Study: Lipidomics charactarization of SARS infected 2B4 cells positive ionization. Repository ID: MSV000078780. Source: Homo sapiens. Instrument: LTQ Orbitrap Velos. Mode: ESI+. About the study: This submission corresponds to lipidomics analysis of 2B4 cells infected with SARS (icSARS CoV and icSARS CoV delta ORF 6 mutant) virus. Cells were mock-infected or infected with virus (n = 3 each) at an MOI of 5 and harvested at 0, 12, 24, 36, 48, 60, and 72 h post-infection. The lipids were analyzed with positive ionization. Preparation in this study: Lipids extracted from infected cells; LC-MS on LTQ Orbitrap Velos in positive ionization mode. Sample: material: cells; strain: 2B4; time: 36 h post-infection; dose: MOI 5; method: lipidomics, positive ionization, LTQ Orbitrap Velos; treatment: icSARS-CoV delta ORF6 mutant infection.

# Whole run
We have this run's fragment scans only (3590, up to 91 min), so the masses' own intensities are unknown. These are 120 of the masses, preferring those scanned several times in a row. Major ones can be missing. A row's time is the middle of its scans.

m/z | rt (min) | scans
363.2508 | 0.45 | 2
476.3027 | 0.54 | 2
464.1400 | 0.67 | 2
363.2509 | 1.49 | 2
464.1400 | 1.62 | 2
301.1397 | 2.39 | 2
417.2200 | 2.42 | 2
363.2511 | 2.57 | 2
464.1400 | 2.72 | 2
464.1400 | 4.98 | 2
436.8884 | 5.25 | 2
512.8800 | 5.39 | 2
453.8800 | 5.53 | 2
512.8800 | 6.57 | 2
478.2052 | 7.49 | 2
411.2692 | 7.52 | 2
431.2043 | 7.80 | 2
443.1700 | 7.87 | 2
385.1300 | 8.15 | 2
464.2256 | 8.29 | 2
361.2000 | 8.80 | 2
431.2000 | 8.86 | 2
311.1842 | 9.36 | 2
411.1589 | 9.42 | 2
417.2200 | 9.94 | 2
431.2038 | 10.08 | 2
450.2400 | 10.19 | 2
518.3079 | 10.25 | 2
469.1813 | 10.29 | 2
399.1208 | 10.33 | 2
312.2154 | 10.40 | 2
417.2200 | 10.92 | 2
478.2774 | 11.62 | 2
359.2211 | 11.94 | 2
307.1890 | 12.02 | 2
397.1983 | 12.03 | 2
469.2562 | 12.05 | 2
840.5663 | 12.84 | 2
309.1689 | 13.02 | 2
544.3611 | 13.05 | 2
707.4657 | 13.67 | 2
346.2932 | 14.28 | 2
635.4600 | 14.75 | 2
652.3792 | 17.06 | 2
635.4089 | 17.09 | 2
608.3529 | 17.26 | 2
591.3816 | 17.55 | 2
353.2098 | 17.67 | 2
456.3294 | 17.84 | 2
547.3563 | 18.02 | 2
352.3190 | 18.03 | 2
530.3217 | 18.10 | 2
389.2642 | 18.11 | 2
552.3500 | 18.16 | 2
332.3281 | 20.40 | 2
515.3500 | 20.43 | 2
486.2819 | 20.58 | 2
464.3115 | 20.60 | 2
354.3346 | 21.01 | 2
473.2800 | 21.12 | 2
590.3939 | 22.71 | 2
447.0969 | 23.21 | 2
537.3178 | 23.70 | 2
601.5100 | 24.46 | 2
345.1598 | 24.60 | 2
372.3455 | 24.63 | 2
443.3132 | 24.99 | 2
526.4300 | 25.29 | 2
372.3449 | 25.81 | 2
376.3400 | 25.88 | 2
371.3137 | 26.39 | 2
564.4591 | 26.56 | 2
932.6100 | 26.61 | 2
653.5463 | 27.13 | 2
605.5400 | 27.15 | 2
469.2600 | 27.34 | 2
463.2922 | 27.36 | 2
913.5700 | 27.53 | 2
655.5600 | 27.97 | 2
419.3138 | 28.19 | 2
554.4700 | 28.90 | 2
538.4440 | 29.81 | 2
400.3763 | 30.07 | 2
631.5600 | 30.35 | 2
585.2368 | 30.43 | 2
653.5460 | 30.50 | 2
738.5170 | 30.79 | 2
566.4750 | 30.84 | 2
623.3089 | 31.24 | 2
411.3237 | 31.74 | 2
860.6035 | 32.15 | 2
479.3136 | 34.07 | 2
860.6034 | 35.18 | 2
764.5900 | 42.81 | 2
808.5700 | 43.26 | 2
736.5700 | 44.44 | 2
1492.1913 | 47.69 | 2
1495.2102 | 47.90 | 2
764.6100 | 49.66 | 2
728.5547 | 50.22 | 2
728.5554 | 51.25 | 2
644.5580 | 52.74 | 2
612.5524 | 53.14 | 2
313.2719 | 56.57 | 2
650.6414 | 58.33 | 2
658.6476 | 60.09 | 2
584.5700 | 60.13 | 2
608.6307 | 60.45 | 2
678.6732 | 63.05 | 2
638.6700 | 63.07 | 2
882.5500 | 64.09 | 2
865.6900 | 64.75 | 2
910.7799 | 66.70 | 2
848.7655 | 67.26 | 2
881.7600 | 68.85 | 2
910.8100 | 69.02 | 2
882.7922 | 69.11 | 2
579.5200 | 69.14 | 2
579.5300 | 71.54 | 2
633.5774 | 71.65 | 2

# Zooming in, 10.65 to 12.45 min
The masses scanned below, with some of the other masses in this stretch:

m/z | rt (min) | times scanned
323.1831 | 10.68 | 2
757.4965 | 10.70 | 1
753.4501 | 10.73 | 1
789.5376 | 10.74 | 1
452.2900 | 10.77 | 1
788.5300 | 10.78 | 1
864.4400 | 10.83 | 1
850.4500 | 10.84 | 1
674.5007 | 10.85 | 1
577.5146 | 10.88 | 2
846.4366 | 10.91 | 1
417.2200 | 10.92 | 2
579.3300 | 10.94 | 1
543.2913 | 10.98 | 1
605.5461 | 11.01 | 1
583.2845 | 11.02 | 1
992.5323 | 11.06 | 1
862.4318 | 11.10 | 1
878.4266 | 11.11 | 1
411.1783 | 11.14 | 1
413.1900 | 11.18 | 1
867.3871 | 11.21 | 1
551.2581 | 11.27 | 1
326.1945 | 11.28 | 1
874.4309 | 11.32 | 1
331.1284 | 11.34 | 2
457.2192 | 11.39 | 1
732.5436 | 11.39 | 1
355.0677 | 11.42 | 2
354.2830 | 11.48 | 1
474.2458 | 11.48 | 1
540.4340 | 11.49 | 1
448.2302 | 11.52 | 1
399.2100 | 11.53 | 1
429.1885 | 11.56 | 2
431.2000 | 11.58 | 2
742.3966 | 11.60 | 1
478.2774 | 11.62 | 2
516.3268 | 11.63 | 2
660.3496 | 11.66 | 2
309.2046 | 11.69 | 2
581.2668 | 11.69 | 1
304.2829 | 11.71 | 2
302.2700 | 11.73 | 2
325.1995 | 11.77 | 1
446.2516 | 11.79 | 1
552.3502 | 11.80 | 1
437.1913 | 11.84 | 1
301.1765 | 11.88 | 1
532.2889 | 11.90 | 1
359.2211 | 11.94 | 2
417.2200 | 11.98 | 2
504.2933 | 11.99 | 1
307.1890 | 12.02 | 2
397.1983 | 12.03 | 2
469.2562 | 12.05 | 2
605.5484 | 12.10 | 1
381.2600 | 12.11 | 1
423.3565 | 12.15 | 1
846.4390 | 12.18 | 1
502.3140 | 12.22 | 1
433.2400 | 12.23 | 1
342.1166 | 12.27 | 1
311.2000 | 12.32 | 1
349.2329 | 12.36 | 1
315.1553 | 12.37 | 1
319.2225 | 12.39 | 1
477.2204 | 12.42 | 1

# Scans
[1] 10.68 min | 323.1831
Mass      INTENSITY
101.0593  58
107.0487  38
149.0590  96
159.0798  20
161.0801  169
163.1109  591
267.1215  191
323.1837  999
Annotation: Ion formula probably C18H27O5+.
Ranked candidates for C18H26O5 [M+H]+:
- CC(C)(C)c1cc(CCC(=O)OCC2(CO)COC2)ccc1O (in silico) 0.14
- none of these 0.86
Assigned peaks:
- 323.1837 precursor
- 267.1215 C14H19O5+ loss of C4H8
- 163.1109 C11H15O+ loss of C7H12O4
- 161.0801 C7H13O4+ loss of C11H14O
- 149.0590 C9H9O2+ loss of C9H18O3
- 107.0487 C7H7O+
- 101.0593 C5H9O2+

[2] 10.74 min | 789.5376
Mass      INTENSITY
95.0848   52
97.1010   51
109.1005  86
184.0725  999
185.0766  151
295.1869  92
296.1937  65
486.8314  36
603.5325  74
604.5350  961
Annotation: Fragments with one fitting formula: 109.1005 C8H13+, 97.1010 C7H13+, 95.0848 C7H11+. Formula: undetermined. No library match.

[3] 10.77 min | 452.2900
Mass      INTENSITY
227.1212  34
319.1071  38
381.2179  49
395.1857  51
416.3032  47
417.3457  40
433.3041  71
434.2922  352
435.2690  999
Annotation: Ion formula probably C27H38N3O3+. A better scan would help confirm this.

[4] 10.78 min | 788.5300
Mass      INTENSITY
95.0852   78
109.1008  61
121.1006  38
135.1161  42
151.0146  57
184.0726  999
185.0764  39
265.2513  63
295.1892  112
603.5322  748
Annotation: Fragments with one fitting formula: 109.1008 C8H13+, 95.0852 C7H11+. Formula: undetermined. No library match.

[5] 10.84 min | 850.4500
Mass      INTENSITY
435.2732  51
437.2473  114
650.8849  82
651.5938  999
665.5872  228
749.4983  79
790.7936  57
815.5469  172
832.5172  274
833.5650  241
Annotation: Ion formula probably C42H69NNaO15+. Some main peaks are unassigned, so the spectrum may be mixed.

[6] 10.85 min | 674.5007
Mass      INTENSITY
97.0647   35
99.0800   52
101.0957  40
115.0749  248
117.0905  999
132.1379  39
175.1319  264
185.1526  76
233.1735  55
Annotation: Tentatively PPG (11), CC(O)COC(C)COC(C)COC(C)COC(C)COC(C)COC(C)COC(C)COC(C)COC(C)COC(C)CO (C33H68O12, [M+NH4]+). Class: Organooxygen compounds.
Ranked candidates for C33H68O12 [M+NH4]+:
- PPG (11), CC(O)COC(C)COC(C)COC(C)COC(C)COC(C)COC(C)COC(C)COC(C)COC(C)COC(C)CO 0.70
- none of these 0.30
Assigned peaks:
- 233.1735 C12H25O4+
- 185.1526 C11H21O2+
- 175.1319 C9H19O3+
- 117.0905 C6H13O2+
- 115.0749 C6H11O2+
- 99.0800 C6H11O+

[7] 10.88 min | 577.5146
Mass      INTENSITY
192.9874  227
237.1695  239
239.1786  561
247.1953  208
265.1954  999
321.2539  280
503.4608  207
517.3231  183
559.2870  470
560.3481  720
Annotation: Ion formula C37H69O4+; adduct and structure open. A better scan would help confirm this.

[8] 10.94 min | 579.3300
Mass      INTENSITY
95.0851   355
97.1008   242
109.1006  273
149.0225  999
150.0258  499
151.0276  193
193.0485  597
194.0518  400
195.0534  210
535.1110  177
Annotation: Fragments with one fitting formula: 109.1006 C8H13+, 97.1008 C7H13+, 95.0851 C7H11+. Formula: undetermined. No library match.

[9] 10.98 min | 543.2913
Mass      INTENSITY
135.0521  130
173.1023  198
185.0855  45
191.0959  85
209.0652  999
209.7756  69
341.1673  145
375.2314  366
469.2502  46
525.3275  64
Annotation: Ion formula probably C31H43O8+. A better scan would help confirm this.
Assigned peaks:
- 375.2314 C26H31O2+ loss of C5H12O6
- 209.0652 C7H13O7+

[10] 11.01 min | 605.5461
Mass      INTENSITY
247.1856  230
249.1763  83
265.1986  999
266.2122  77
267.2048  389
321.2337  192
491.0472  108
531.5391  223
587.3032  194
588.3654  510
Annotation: Ion formula C39H73O4+; adduct and structure open. A better scan would help confirm this.

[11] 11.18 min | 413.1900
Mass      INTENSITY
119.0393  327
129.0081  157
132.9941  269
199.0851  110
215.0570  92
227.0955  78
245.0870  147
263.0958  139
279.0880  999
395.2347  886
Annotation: Ion formula probably C22H30NaO6+. A better scan would help confirm this. Some main peaks are unassigned, so the spectrum may be mixed.

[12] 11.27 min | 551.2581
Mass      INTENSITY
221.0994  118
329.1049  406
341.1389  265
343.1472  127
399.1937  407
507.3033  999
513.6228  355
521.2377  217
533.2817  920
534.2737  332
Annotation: Ion formula probably C30H40NaO8+. A better scan would help confirm this.

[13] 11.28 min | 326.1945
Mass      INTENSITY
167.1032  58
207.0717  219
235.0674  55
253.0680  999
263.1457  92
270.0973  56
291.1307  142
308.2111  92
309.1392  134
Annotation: Ion formula C17H28NO5+; adduct and structure open. A better scan would help confirm this. Some main peaks are unassigned, so the spectrum may be mixed.

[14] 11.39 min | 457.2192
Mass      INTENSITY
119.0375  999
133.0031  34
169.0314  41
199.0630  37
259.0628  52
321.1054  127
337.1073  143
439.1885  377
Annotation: Ion formula probably C26H33O7+. Another ion of the same compound would help confirm this. Some main peaks are unassigned, so the spectrum may be mixed.

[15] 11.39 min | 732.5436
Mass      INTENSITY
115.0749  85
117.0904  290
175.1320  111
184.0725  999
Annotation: Fragments with one fitting formula: 117.0904 C6H13O2+, 115.0749 C6H11O2+. Formula: undetermined. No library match.

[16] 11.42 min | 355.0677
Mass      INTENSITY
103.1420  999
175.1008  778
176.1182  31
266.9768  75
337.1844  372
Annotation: Likely siloxane background ion. A better scan would help confirm this.

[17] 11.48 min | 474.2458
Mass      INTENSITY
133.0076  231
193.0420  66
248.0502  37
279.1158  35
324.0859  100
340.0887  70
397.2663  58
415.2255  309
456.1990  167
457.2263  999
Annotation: Ion formula probably C26H36NO7+. A better scan would help confirm this.

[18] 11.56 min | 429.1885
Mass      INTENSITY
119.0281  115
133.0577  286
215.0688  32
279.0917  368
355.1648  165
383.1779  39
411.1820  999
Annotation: Ion formula probably C24H29O7+. A better scan would help confirm this.

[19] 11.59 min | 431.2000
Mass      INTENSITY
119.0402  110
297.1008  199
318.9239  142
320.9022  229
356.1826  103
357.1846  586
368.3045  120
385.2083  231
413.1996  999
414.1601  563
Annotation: Ion formula probably C22H32NaO7+. A better scan would help confirm this. Some main peaks are unassigned, so the spectrum may be mixed.

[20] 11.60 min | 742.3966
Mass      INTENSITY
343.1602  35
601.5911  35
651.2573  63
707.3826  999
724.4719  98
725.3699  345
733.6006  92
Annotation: Mass differences fit NH3 to 725.3699. Tentative formulas, best first: C37H60NO14+ 0.64; C48H54F2N3S+ 0.11; C45H55F3N3OS+ 0.09. The first would be C37H56O14 as [M+NH4]+. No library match.

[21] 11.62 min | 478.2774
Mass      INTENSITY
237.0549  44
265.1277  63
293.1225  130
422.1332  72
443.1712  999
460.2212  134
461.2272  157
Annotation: Ion formula C26H40NO7+; adduct and structure open. A better scan would help confirm this. Some main peaks are unassigned, so the spectrum may be mixed.

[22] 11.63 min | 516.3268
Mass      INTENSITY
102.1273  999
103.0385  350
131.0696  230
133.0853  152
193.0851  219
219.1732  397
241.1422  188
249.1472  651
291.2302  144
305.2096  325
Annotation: Fragments with one fitting formula: 133.0853 C6H13O3+, 131.0696 C6H11O3+, 103.0385 C4H7O3+, 102.1273 C6H16N+. Often a marker: 133.0853 (polyethylene glycol unit); isomers are possible. Tentative formulas, best first: C23H51NO9P+ 0.15. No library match.

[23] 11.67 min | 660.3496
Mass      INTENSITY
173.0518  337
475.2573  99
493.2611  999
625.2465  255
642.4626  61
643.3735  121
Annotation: Ion formula C39H50NO8+; adduct and structure open. A better scan would help confirm this.

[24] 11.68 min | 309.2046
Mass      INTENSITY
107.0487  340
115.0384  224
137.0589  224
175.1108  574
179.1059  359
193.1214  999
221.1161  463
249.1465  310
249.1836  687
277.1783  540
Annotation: Likely formula C18H28O4 ([M+H]+, ion C18H29O4+).
Assigned peaks:
- 277.1783 C17H25O3+ loss of CH4O
- 249.1836 C16H25O2+ loss of C2H4O2
- 249.1465 C15H21O3+ loss of C3H8O
- 221.1161 C13H17O3+ loss of C5H12O
- 193.1214 C12H17O2+ loss of C6H12O2
- 179.1059 C11H15O2+ loss of C7H14O2
- 175.1108 C12H15O+ loss of C6H14O3
- 137.0589 C8H9O2+ loss of C10H20O2
- 115.0384 C5H7O3+ loss of C13H22O
- 107.0487 C7H7O+

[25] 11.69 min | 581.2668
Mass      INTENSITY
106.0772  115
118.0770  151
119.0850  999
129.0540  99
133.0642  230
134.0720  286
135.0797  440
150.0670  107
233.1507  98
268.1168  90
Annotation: Fragments with one fitting formula: 135.0797 C9H11O+, 129.0540 C6H9O3+, 119.0850 C9H11+. Tentative formulas, best first: C28H41N2O11+ 0.23. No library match.

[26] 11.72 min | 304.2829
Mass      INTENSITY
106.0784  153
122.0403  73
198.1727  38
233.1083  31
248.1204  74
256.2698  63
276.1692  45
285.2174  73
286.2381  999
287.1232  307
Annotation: Ion formula C17H38NO3+; adduct and structure open. A better scan would help confirm this. Some main peaks are unassigned, so the spectrum may be mixed.

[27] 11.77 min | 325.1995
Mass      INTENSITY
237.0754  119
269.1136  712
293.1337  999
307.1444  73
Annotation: Ion formula probably C18H29O5+. A better scan would help confirm this. Some main peaks are unassigned, so the spectrum may be mixed.

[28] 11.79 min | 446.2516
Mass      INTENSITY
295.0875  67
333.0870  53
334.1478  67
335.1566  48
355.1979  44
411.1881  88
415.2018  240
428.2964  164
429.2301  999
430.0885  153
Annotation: Ion formula probably C25H36NO6+. A better scan would help confirm this.

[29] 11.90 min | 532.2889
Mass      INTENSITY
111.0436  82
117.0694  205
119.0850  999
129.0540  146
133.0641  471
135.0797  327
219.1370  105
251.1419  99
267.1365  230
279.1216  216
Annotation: Fragments with one fitting formula: 135.0797 C9H11O+, 129.0540 C6H9O3+, 119.0850 C9H11+, 117.0694 C9H9+, 111.0436 C6H7O2+. Tentative formulas, best first: C29H42NO8+ 0.38. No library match.

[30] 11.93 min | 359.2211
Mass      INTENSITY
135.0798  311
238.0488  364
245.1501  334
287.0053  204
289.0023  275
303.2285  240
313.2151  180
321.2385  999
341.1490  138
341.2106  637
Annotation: Mass differences fit H2O to 341.2106, CH2O2 to 313.2151. Fragments with one fitting formula: 135.0798 C9H11O+. Formula: undetermined. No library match.

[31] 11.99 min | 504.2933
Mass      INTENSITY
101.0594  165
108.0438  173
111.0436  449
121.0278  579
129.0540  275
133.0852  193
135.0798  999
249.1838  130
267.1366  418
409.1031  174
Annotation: Tentative formulas, best first: C28H42NO7+ 0.75. Under C28H42NO7+: peaks explained: 267.1366 C18H19O2+, 249.1838 C16H25O2+, 135.0798 C9H11O+, 129.0540 C6H9O3+, 121.0278 C7H5O2+, 111.0436 C6H7O2+, 101.0594 C5H9O2+. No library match.

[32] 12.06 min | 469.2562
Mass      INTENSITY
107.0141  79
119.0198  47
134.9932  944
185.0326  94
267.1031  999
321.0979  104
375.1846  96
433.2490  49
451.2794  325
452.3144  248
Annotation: Ion formula probably C28H37O6+. A better scan would help confirm this.

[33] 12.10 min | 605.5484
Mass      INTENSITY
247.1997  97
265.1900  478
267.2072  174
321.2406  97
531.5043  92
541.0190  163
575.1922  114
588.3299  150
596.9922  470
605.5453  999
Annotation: Ion formula probably C39H73O4+. A better scan would help confirm this. Some main peaks are unassigned, so the spectrum may be mixed.

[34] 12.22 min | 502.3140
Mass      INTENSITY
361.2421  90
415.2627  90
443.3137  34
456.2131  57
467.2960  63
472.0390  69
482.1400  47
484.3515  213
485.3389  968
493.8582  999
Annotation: Ion formula probably C29H44NO6+. A better scan would help confirm this. Some main peaks are unassigned, so the spectrum may be mixed.

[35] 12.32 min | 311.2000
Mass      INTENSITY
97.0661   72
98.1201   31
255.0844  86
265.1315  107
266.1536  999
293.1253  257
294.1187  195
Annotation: Ion formula probably C21H27O2+. A better scan would help confirm this. Some main peaks are unassigned, so the spectrum may be mixed.

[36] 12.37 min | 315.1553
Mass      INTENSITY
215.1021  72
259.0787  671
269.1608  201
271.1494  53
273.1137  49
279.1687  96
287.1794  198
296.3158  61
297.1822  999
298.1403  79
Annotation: Ion formula probably C17H24NaO4+. Another ion of the same compound would help confirm this. Some main peaks are unassigned, so the spectrum may be mixed.

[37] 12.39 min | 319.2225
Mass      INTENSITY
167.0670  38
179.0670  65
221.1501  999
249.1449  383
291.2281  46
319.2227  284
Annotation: Likely formula C18H32O3 ([M+Na]+, ion C18H32NaO3+). A better scan would help confirm this.
Assigned peaks:
- 319.2227 precursor
- 291.2281 C17H32NaO2+ loss of CO
- 249.1449 C13H22NaO3+ loss of C5H10
- 221.1501 C12H22NaO2+ loss of C6H10O
- 179.0670 C8H12NaO3+ loss of C10H20

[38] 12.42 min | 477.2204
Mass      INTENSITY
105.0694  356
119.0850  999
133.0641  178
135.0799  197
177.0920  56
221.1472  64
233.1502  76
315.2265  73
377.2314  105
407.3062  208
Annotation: Fragments with one fitting formula: 135.0799 C9H11O+, 119.0850 C9H11+, 105.0694 C8H9+. Formula: undetermined. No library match.

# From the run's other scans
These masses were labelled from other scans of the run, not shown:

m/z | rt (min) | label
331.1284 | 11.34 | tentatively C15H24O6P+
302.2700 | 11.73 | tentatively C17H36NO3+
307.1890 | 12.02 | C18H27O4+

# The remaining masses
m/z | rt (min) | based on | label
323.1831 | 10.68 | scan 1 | tentatively C18H27O5+
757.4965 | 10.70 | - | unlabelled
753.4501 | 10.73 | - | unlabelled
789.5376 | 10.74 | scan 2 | unlabelled
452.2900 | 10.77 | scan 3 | tentatively C27H38N3O3+
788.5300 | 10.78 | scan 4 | unlabelled
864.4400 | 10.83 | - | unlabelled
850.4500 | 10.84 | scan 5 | tentatively C42H69NNaO15+ (the spectrum may be mixed)
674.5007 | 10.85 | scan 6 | tentatively PPG (11), C33H68O12 [M+NH4]+, usually a lab contaminant
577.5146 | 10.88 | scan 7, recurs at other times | probably C37H69O4+ (perhaps background, or a peak's tail)
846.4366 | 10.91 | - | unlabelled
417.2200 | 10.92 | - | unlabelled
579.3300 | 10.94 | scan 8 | unlabelled
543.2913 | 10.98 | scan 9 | tentatively C31H43O8+
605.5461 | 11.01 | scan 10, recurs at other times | probably C39H73O4+ (perhaps background, or a peak's tail)
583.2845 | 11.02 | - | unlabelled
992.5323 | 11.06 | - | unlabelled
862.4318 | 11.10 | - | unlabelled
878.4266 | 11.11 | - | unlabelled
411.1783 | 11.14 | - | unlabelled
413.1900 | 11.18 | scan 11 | tentatively C22H30NaO6+ (the spectrum may be mixed)
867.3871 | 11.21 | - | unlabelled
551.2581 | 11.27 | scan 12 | tentatively C30H40NaO8+
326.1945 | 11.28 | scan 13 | probably C17H28NO5+ (the spectrum may be mixed)
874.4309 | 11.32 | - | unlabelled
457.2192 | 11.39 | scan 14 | tentatively C26H33O7+ (the spectrum may be mixed)
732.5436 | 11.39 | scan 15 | unlabelled
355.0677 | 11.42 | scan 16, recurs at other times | probably a siloxane background ion (perhaps background, or a peak's tail)
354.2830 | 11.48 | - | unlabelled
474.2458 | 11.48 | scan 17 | tentatively C26H36NO7+
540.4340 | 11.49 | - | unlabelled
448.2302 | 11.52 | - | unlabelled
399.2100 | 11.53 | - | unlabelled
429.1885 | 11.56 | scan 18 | tentatively C24H29O7+
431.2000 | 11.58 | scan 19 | tentatively C22H32NaO7+ (the spectrum may be mixed)
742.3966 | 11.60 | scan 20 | unlabelled
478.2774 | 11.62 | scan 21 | probably C26H40NO7+ (the spectrum may be mixed)
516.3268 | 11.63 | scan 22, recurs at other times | unlabelled (perhaps background, or a peak's tail)
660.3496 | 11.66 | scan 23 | probably C39H50NO8+
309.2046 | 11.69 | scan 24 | probably C18H28O4 [M+H]+
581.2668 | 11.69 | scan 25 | unlabelled
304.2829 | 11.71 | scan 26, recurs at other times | probably C17H38NO3+ (the spectrum may be mixed) (perhaps background, or a peak's tail)
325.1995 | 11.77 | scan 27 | tentatively C18H29O5+ (the spectrum may be mixed)
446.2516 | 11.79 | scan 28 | tentatively C25H36NO6+
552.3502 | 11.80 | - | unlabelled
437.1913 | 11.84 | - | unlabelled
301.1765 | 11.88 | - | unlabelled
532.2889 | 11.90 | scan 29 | unlabelled
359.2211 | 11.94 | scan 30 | unlabelled
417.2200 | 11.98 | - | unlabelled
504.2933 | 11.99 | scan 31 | unlabelled
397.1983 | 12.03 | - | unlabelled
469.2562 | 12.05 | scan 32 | tentatively C28H37O6+
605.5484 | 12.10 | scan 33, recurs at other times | tentatively C39H73O4+ (the spectrum may be mixed) (perhaps background, or a peak's tail)
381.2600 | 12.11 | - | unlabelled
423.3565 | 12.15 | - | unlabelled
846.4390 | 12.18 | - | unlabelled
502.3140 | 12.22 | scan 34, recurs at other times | tentatively C29H44NO6+ (the spectrum may be mixed) (perhaps background, or a peak's tail)
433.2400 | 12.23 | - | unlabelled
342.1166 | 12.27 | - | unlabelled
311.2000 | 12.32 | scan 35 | tentatively C21H27O2+ (the spectrum may be mixed)
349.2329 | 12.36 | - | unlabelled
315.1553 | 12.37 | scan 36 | tentatively C17H24NaO4+ (the spectrum may be mixed)
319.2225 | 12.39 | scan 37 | probably C18H32O3 [M+Na]+
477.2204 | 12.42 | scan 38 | unlabelled